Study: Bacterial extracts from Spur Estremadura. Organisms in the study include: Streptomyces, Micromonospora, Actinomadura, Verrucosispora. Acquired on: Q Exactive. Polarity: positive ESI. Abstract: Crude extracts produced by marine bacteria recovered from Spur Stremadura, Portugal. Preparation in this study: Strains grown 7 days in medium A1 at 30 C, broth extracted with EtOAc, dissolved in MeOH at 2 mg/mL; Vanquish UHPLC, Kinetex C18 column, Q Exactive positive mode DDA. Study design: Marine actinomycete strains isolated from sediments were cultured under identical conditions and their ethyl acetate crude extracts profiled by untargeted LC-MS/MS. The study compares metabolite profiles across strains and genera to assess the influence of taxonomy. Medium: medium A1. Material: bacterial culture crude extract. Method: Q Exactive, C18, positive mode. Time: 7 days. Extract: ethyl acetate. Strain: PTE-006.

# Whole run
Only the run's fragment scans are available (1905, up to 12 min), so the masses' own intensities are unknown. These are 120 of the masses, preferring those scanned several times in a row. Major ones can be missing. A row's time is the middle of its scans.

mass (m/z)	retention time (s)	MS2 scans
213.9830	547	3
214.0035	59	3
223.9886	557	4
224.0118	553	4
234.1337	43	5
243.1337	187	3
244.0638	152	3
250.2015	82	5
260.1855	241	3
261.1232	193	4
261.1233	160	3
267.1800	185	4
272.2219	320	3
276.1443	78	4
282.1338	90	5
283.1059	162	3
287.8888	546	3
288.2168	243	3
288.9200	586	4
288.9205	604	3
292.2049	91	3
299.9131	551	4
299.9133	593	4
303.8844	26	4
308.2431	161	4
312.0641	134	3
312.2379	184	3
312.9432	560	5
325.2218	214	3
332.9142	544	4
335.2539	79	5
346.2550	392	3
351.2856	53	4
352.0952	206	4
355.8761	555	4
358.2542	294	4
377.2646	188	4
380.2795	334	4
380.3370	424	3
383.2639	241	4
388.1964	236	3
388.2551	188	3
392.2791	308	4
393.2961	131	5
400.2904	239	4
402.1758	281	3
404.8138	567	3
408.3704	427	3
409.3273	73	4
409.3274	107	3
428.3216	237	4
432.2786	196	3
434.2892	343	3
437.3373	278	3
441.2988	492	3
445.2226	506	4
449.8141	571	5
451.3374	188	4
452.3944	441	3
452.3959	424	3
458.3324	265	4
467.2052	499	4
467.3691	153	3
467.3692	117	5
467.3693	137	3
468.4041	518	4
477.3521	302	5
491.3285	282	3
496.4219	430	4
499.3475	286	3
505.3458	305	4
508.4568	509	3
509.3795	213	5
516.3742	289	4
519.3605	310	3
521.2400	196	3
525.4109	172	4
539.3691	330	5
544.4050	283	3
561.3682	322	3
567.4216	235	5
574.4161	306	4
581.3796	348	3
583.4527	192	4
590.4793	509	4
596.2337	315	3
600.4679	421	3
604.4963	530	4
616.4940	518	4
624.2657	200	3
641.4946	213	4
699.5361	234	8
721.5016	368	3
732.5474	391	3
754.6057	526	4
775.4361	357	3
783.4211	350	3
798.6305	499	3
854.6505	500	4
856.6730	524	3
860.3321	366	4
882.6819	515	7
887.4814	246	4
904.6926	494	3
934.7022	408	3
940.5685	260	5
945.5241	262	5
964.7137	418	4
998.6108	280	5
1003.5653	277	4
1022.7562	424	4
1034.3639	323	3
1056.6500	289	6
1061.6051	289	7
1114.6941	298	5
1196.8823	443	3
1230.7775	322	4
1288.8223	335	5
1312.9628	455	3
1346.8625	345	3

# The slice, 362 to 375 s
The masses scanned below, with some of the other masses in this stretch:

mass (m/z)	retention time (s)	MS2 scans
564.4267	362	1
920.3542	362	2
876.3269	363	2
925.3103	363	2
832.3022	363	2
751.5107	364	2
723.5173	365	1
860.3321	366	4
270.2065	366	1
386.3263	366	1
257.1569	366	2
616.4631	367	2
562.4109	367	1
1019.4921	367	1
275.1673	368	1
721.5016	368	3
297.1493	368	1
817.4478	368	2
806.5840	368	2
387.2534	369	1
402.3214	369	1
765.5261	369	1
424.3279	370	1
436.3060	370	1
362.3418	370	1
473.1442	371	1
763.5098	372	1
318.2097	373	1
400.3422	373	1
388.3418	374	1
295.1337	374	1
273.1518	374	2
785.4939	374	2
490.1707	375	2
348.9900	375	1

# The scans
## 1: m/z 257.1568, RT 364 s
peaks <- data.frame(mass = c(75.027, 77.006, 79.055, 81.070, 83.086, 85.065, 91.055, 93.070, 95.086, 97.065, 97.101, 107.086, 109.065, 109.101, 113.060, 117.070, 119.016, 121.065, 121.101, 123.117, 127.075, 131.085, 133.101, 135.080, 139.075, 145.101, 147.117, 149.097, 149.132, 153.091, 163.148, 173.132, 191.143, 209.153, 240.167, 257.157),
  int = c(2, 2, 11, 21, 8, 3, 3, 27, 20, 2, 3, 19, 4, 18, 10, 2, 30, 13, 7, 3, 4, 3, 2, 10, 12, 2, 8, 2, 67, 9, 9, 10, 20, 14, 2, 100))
Ion formula probably C14H25O2S+. Estimated probability 0.77.
Peaks:
- 79.055 = C6H7+ (C8H18O2S lost)
- 81.070 = C6H9+ (C8H16O2S lost)
- 83.086 = C6H11+ (C8H14O2S lost)
- 91.055 = C7H7+
- 93.070 = C7H9+ (C7H16O2S lost)
- 95.086 = C7H11+ (C7H14O2S lost)
- 107.086 = C8H11+ (C6H14O2S lost)
- 109.065 = C7H9O+ (C7H16OS lost)
- 109.101 = C8H13+ (C6H12O2S lost)
- 113.060 = C6H9O2+ (C8H16S lost)
- 119.016 = C4H7O2S+ (C10H18 lost)
- 121.065 = C8H9O+
- 121.101 = C9H13+ (C5H12O2S lost)
- 123.117 = C9H15+ (C5H10O2S lost)
- 127.075 = C7H11O2+ (C7H14S lost)
- 131.085 = C10H11+
- 135.080 = C9H11O+
- 139.075 = C8H11O2+ (C6H14S lost)
- 147.117 = C11H15+
- 149.132 = C11H17+ (C3H8O2S lost)
- 153.091 = C9H13O2+ (C5H12S lost)
- 163.148 = C12H19+ (C2H6O2S lost)
- 173.132 = C13H17+
- 191.143 = C13H19O+
- 209.153 = C13H21O2+ (CH4S lost)
- 257.157 = precursor

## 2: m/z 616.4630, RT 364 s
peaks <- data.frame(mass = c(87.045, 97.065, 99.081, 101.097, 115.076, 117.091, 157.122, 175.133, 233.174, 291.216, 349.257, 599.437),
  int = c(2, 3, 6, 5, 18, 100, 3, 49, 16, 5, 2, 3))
PPG (10), CC(O)COC(C)COC(C)COC(C)COC(C)COC(C)COC(C)COC(C)COC(C)COC(C)CO or a close isomer (C30H62O11, [M+NH4]+). Estimated probability 0.95. Likely class: Organooxygen compounds.
Peaks:
- 99.081 = C6H11O+
- 101.097 = C6H13O+
- 115.076 = C6H11O2+
- 117.091 = C6H13O2+
- 175.133 = C9H19O3+
- 233.174 = C12H25O4+
- 291.216 = C15H31O5+
Structure candidates for C30H62O11 [M+NH4]+, most likely first:
- PPG (10), CC(O)COC(C)COC(C)COC(C)COC(C)COC(C)COC(C)COC(C)COC(C)COC(C)CO (0.48)
- CC(O)COC(C)COC(C)COC(C)COC(C)COCC(C)OCC(C)OCC(C)OCC(C)OCC(C)O (0.10)
- something else (0.42)

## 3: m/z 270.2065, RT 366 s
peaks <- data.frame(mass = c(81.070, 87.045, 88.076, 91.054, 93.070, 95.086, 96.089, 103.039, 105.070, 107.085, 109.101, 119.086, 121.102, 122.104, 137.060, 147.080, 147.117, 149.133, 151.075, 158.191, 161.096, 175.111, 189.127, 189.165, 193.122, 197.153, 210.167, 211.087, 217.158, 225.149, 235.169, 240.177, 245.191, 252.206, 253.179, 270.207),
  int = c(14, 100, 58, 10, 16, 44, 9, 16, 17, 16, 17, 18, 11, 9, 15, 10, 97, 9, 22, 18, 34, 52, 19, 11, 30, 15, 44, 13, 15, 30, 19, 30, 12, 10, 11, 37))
Composition C15H28NO3+; not identified further. Estimated probability 0.99.
Peaks:
- 81.070 = C6H9+ (C9H19NO3 lost)
- 87.045 = C4H7O2+ (C11H21NO lost)
- 91.054 = C7H7+
- 93.070 = C7H9+ (C8H19NO3 lost)
- 95.086 = C7H11+ (C8H17NO3 lost)
- 103.039 = C4H7O3+ (C11H21N lost)
- 105.070 = C8H9+
- 107.085 = C8H11+ (C7H17NO3 lost)
- 109.101 = C8H13+ (C7H15NO3 lost)
- 119.086 = C9H11+
- 121.102 = C9H13+ (C6H15NO3 lost)
- 137.060 = C8H9O2+
- 147.080 = C10H11O+
- 147.117 = C11H15+
- 149.133 = C11H17+ (C4H11NO3 lost)
- 158.191 = C10H24N+ (C5H4O3 lost)
- 175.111 = C12H15O+
- 189.127 = C13H17O+
- 193.122 = C12H17O2+
- 197.153 = C12H21O2+ (C3H7NO lost)
- 217.158 = C15H21O+ (2 H2O + NH3 lost)
- 225.149 = C13H21O3+ (C2H7N lost)
- 235.169 = C15H23O2+ (H2O + NH3 lost)
- 270.207 = precursor

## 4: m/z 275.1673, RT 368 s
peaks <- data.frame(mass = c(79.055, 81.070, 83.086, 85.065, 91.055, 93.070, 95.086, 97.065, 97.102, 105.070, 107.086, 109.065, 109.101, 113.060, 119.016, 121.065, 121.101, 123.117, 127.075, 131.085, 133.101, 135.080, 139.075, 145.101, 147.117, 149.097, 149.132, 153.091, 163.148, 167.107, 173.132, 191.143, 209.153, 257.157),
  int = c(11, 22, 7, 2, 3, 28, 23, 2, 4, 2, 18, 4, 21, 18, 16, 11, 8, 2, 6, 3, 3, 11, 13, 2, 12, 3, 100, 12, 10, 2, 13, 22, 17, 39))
Ion formula probably C14H27O3S+. Estimated probability 0.65.
Peaks:
- 79.055 = C6H7+
- 81.070 = C6H9+ (C8H18O3S lost)
- 83.086 = C6H11+ (C8H16O3S lost)
- 93.070 = C7H9+
- 95.086 = C7H11+ (C7H16O3S lost)
- 107.086 = C8H11+
- 109.101 = C8H13+ (C6H14O3S lost)
- 113.060 = C6H9O2+ (C8H18OS lost)
- 119.016 = C4H7O2S+ (C10H20O lost)
- 121.065 = C8H9O+
- 121.101 = C9H13+
- 127.075 = C7H11O2+ (C7H16OS lost)
- 135.080 = C9H11O+
- 139.075 = C8H11O2+
- 147.117 = C11H15+
- 149.132 = C11H17+
- 153.091 = C9H13O2+
- 163.148 = C12H19+
- 173.132 = C13H17+
- 191.143 = C13H19O+
- 209.153 = C13H21O2+
- 257.157 = C14H25O2S+ (H2O lost)

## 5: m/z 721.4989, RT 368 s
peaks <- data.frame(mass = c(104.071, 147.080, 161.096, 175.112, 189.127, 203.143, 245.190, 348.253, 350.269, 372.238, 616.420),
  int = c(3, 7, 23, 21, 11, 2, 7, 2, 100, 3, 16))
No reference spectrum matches. Formula candidates: C40H69N2O9+ 0.32.

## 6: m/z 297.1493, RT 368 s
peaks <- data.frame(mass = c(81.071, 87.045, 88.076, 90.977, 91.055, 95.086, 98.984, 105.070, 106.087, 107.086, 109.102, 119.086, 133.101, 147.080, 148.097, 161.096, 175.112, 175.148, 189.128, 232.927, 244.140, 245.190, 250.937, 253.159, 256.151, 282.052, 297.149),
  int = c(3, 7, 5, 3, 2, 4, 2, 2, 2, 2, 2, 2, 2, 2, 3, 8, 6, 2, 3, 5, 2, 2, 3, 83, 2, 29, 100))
Ion formula probably C19H21O3+. Estimated probability 0.63.
Peaks:
- 81.071 = C6H9+
- 87.045 = C4H7O2+
- 95.086 = C7H11+
- 161.096 = C11H13O+ (C8H8O2 lost)
- 175.112 = C12H15O+ (C7H6O2 lost)
- 253.159 = C18H21O+ (CO2 lost)
- 297.149 = precursor
Structure candidates for C19H20O3 [M+H]+, most likely first:
- O=C(O)Oc1ccc(C2CCCCC2=C2C=CC=CC2)cc1 (0.10)
- something else (0.90)

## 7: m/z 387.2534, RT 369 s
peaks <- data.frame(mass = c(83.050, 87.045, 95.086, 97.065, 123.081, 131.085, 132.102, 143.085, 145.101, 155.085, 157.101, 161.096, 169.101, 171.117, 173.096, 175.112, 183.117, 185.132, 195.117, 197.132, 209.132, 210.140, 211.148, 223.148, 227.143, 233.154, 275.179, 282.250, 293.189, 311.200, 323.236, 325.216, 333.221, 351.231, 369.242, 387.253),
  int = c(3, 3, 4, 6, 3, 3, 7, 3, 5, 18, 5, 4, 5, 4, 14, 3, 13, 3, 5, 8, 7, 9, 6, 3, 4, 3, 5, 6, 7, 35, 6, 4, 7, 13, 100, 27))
Composition C24H35O4+; not identified further. Estimated probability 1.00.
Peaks:
- 97.065 = C6H9O+
- 145.101 = C11H13+
- 155.085 = C12H11+
- 157.101 = C12H13+
- 169.101 = C13H13+
- 173.096 = C12H13O+
- 183.117 = C14H15+
- 195.117 = C15H15+ (C9H20O4 lost)
- 197.132 = C15H17+ (C9H18O4 lost)
- 209.132 = C16H17+ (C8H18O4 lost)
- 211.148 = C16H19+ (C8H16O4 lost)
- 227.143 = C16H19O+ (C8H16O3 lost)
- 275.179 = C21H23+
- 293.189 = C21H25O+
- 311.200 = C21H27O2+ (C3H8O2 lost)
- 323.236 = C23H31O+ (CH2O2 + H2O lost)
- 333.221 = C24H29O+ (3 H2O lost)
- 351.231 = C24H31O2+ (2 H2O lost)
- 369.242 = C24H33O3+ (H2O lost)
- 387.253 = precursor
Structure candidates, most likely first:
- 12alpha-hydroxy-3-oxochola-4,6-dien-24-oate, CC(CCC(=O)O)C1CCC2C3C=CC4=CC(=O)CCC4(C)C3CC(O)C12C as [M+H]+ (0.30)
- 7alpha,12alpha-dihydroxy-3-oxochol-4-en-24-oate, CC(CCC(=O)O)C1CCC2C3C(O)CC4=CC(=O)CCC4(C)C3CC(O)C12C as [M+H-H2O]+ (0.05)
- something else (0.65)

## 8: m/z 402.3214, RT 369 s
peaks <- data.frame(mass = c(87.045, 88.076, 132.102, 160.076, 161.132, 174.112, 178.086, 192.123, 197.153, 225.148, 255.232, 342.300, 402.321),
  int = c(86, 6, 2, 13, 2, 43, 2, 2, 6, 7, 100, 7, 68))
Likely formula C22H43NO5 ([M+H]+, ion C22H44NO5+). Estimated probability 0.81. Likely class: Fatty Acyls.
Peaks:
- 87.045 = C4H7O2+
- 88.076 = C4H10NO+
- 160.076 = C10H10NO+
- 174.112 = C8H16NO3+
- 197.153 = C12H21O2+
- 255.232 = C16H31O2+ (C6H13NO3 lost)
- 342.300 = C20H40NO3+ (C2H4O2 lost)
- 402.321 = precursor
Structure candidates for C22H43NO5 [M+H]+, most likely first:
- CCCCCCCCCCCCCC(=O)OCCN(CCO)CCOC(C)=O (in silico) (0.16)
- something else (0.84)

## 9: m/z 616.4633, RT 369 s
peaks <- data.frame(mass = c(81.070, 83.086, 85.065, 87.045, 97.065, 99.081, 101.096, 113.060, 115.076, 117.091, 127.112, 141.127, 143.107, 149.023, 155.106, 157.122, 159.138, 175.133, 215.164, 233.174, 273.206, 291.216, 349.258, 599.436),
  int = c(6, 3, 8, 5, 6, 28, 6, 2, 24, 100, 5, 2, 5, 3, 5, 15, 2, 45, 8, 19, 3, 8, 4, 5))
Tentatively PPG (10), CC(O)COC(C)COC(C)COC(C)COC(C)COC(C)COC(C)COC(C)COC(C)COC(C)CO or a related isomer (C30H62O11, [M+NH4]+). Estimated probability 0.52. Likely class: Organooxygen compounds.
Peaks:
- 81.070 = C6H9+
- 85.065 = C5H9O+
- 87.045 = C4H7O2+
- 97.065 = C6H9O+
- 99.081 = C6H11O+
- 101.096 = C6H13O+
- 115.076 = C6H11O2+
- 117.091 = C6H13O2+
- 127.112 = C8H15O+
- 143.107 = C8H15O2+
- 155.106 = C9H15O2+
- 157.122 = C9H17O2+
- 175.133 = C9H19O3+
- 215.164 = C12H23O3+
- 233.174 = C12H25O4+
- 291.216 = C15H31O5+
- 599.436 = C30H63O11+ (NH3 lost)

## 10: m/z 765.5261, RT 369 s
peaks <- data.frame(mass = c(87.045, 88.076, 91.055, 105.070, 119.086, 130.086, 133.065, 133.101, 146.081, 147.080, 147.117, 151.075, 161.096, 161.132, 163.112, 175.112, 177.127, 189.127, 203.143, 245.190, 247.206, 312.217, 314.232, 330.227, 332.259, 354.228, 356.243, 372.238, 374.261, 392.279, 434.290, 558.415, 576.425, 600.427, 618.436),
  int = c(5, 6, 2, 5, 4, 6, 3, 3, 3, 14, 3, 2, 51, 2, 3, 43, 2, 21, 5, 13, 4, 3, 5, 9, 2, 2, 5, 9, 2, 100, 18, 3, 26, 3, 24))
Ion formula probably C42H73N2O10+. Estimated probability 0.65.
Peaks:
- 87.045 = C4H7O2+
- 88.076 = C4H10NO+
- 105.070 = C8H9+
- 130.086 = C6H12NO2+
- 147.080 = C10H11O+
- 161.096 = C11H13O+
- 175.112 = C12H15O+
- 189.127 = C13H17O+
- 203.143 = C14H19O+
- 245.190 = C17H25O+
- 314.232 = C17H32NO4+
- 330.227 = C17H32NO5+
- 356.243 = C19H34NO5+
- 372.238 = C19H34NO6+
- 392.279 = C23H38NO4+
- 434.290 = C25H40NO5+
- 576.425 = C34H58NO6+ (C8H15NO4 lost)
- 618.436 = C36H60NO7+ (C6H13NO3 lost)

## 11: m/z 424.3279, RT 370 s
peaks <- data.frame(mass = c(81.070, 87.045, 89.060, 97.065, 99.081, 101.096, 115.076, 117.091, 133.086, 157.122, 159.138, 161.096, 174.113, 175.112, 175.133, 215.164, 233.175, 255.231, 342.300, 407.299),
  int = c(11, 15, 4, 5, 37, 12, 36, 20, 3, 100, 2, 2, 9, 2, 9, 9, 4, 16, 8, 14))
Tentatively C=CCOCC(C)OCC(C)OCC(C)OCC(C)OCC(C)OCC(C)O (C21H42O7, [M+NH4]+). Estimated probability 0.61. Likely class: Organooxygen compounds.
Peaks:
- 81.070 = C6H9+
- 87.045 = C4H7O2+
- 89.060 = C4H9O2+
- 97.065 = C6H9O+
- 99.081 = C6H11O+
- 101.096 = C6H13O+
- 115.076 = C6H11O2+
- 117.091 = C6H13O2+
- 157.122 = C9H17O2+
- 174.113 = C8H16NO3+
- 175.133 = C9H19O3+
- 215.164 = C12H23O3+
- 342.300 = C20H40NO3+
Structure candidates for C21H42O7 [M+NH4]+, most likely first:
- C=CCOCC(C)OCC(C)OCC(C)OCC(C)OCC(C)OCC(C)O (0.61)
- something else (0.39)

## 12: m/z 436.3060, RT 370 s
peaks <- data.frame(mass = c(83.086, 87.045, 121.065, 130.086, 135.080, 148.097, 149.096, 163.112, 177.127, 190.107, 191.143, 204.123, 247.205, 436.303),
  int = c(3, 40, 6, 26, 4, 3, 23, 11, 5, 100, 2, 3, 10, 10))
Ion formula probably C25H42NO5+. This ion alone may not settle the call. Estimated probability 0.69.
Peaks:
- 87.045 = C4H7O2+
- 121.065 = C8H9O+
- 130.086 = C6H12NO2+
- 135.080 = C9H11O+
- 149.096 = C10H13O+
- 163.112 = C11H15O+
- 177.127 = C12H17O+
- 190.107 = C8H16NO4+
- 247.205 = C17H27O+ (C8H15NO4 lost)
- 436.303 = precursor

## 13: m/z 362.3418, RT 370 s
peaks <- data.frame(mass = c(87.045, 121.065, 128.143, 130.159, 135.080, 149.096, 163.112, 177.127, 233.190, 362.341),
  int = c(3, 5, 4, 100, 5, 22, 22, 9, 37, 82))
Likely formula C24H43NO ([M+H]+, ion C24H44NO+). Estimated probability 0.87.
Peaks:
- 121.065 = C8H9O+
- 130.159 = C8H20N+
- 135.080 = C9H11O+
- 149.096 = C10H13O+
- 163.112 = C11H15O+ (C13H29N lost)
- 177.127 = C12H17O+ (C12H27N lost)
- 233.190 = C16H25O+ (C8H19N lost)
- 362.341 = precursor

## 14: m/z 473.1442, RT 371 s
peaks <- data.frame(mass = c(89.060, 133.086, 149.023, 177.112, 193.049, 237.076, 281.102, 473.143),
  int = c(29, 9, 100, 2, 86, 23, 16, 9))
Ion formula probably C24H25O10+. Estimated probability 0.81.
Peaks:
- 89.060 = C4H9O2+
- 133.086 = C6H13O3+
- 149.023 = C8H5O3+
- 193.049 = C10H9O4+
- 237.076 = C12H13O5+
- 281.102 = C14H17O6+ (C10H8O4 lost)
- 473.143 = precursor

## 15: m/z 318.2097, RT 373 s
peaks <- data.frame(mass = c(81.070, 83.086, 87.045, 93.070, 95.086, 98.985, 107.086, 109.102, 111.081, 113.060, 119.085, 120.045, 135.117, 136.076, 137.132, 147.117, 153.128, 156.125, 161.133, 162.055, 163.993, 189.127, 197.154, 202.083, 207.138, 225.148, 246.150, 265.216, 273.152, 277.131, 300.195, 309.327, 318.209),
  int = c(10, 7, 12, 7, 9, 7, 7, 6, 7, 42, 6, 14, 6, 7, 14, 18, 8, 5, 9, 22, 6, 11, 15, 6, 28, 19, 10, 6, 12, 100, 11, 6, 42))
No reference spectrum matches. No formula scored well. Precursor loses C2H7N to 273.152. Low-mass fragments fit 153.128 C10H17O+, 137.132 C10H17+, 113.060 C6H9O2+, 111.081 C7H11O+, 109.102 C8H13+, 107.086 C8H11+, 95.086 C7H11+, 93.070 C7H9+, 87.045 C4H7O2+, 83.086 C6H11+, 81.070 C6H9+.

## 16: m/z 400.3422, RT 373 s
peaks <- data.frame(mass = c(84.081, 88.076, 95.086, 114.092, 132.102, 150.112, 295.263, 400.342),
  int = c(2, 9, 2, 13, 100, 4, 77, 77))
Composition C23H46NO4+; not identified further. Estimated probability 1.00.
Peaks:
- 88.076 = C4H10NO+
- 114.092 = C6H12NO+
- 132.102 = C6H14NO2+
- 295.263 = C19H35O2+ (C4H11NO2 lost)
- 400.342 = precursor

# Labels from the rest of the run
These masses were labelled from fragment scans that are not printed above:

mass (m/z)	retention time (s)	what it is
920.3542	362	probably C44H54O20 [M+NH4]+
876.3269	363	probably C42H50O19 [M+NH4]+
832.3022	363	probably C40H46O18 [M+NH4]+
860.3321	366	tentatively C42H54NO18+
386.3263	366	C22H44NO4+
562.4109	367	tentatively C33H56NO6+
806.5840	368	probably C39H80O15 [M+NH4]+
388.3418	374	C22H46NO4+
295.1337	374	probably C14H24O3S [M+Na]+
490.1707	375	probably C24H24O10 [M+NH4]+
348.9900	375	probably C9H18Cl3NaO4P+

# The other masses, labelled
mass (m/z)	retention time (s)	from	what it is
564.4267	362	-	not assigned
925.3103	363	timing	probably [M+Na]+ of the molecule that gives 920.3542 (C44H54O20)
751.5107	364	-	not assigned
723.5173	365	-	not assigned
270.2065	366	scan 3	C15H28NO3+
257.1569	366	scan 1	tentatively C14H25O2S+
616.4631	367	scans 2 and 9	PPG (10) or an isomer, C30H62O11 [M+NH4]+, usually a lab contaminant
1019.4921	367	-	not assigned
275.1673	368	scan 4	tentatively C14H27O3S+
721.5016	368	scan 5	not assigned
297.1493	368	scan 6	tentatively C19H21O3+
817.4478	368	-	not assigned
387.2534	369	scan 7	C24H35O4+
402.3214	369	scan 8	probably C22H43NO5 [M+H]+
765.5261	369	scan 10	tentatively C42H73N2O10+
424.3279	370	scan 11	tentatively C=CCOCC(C)OCC(C)OCC(C)OCC(C)OCC(C)OCC(C)O, C21H42O7 [M+NH4]+, usually a lab contaminant
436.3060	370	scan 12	tentatively C25H42NO5+
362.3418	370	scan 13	probably C24H43NO [M+H]+
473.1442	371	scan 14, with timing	probably [M+H]+ of the molecule that gives 490.1707 (C24H24O10)
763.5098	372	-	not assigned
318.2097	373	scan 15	not assigned
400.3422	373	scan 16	C23H46NO4+
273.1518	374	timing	probably [M+H]+ of the molecule that gives 295.1337 (C14H24O3S)
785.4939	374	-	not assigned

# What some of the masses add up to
- At 362 s, 2 masses probably come from one molecule, C44H54O20: 920.3542 [M+NH4]+ and 925.3103 [M+Na]+.
- At 374 s, 2 masses probably come from one molecule, C14H24O3S: 295.1337 [M+Na]+ and 273.1518 [M+H]+.
- At 375 s, 2 masses probably come from one molecule, C24H24O10: 490.1707 [M+NH4]+ and 473.1442 [M+H]+.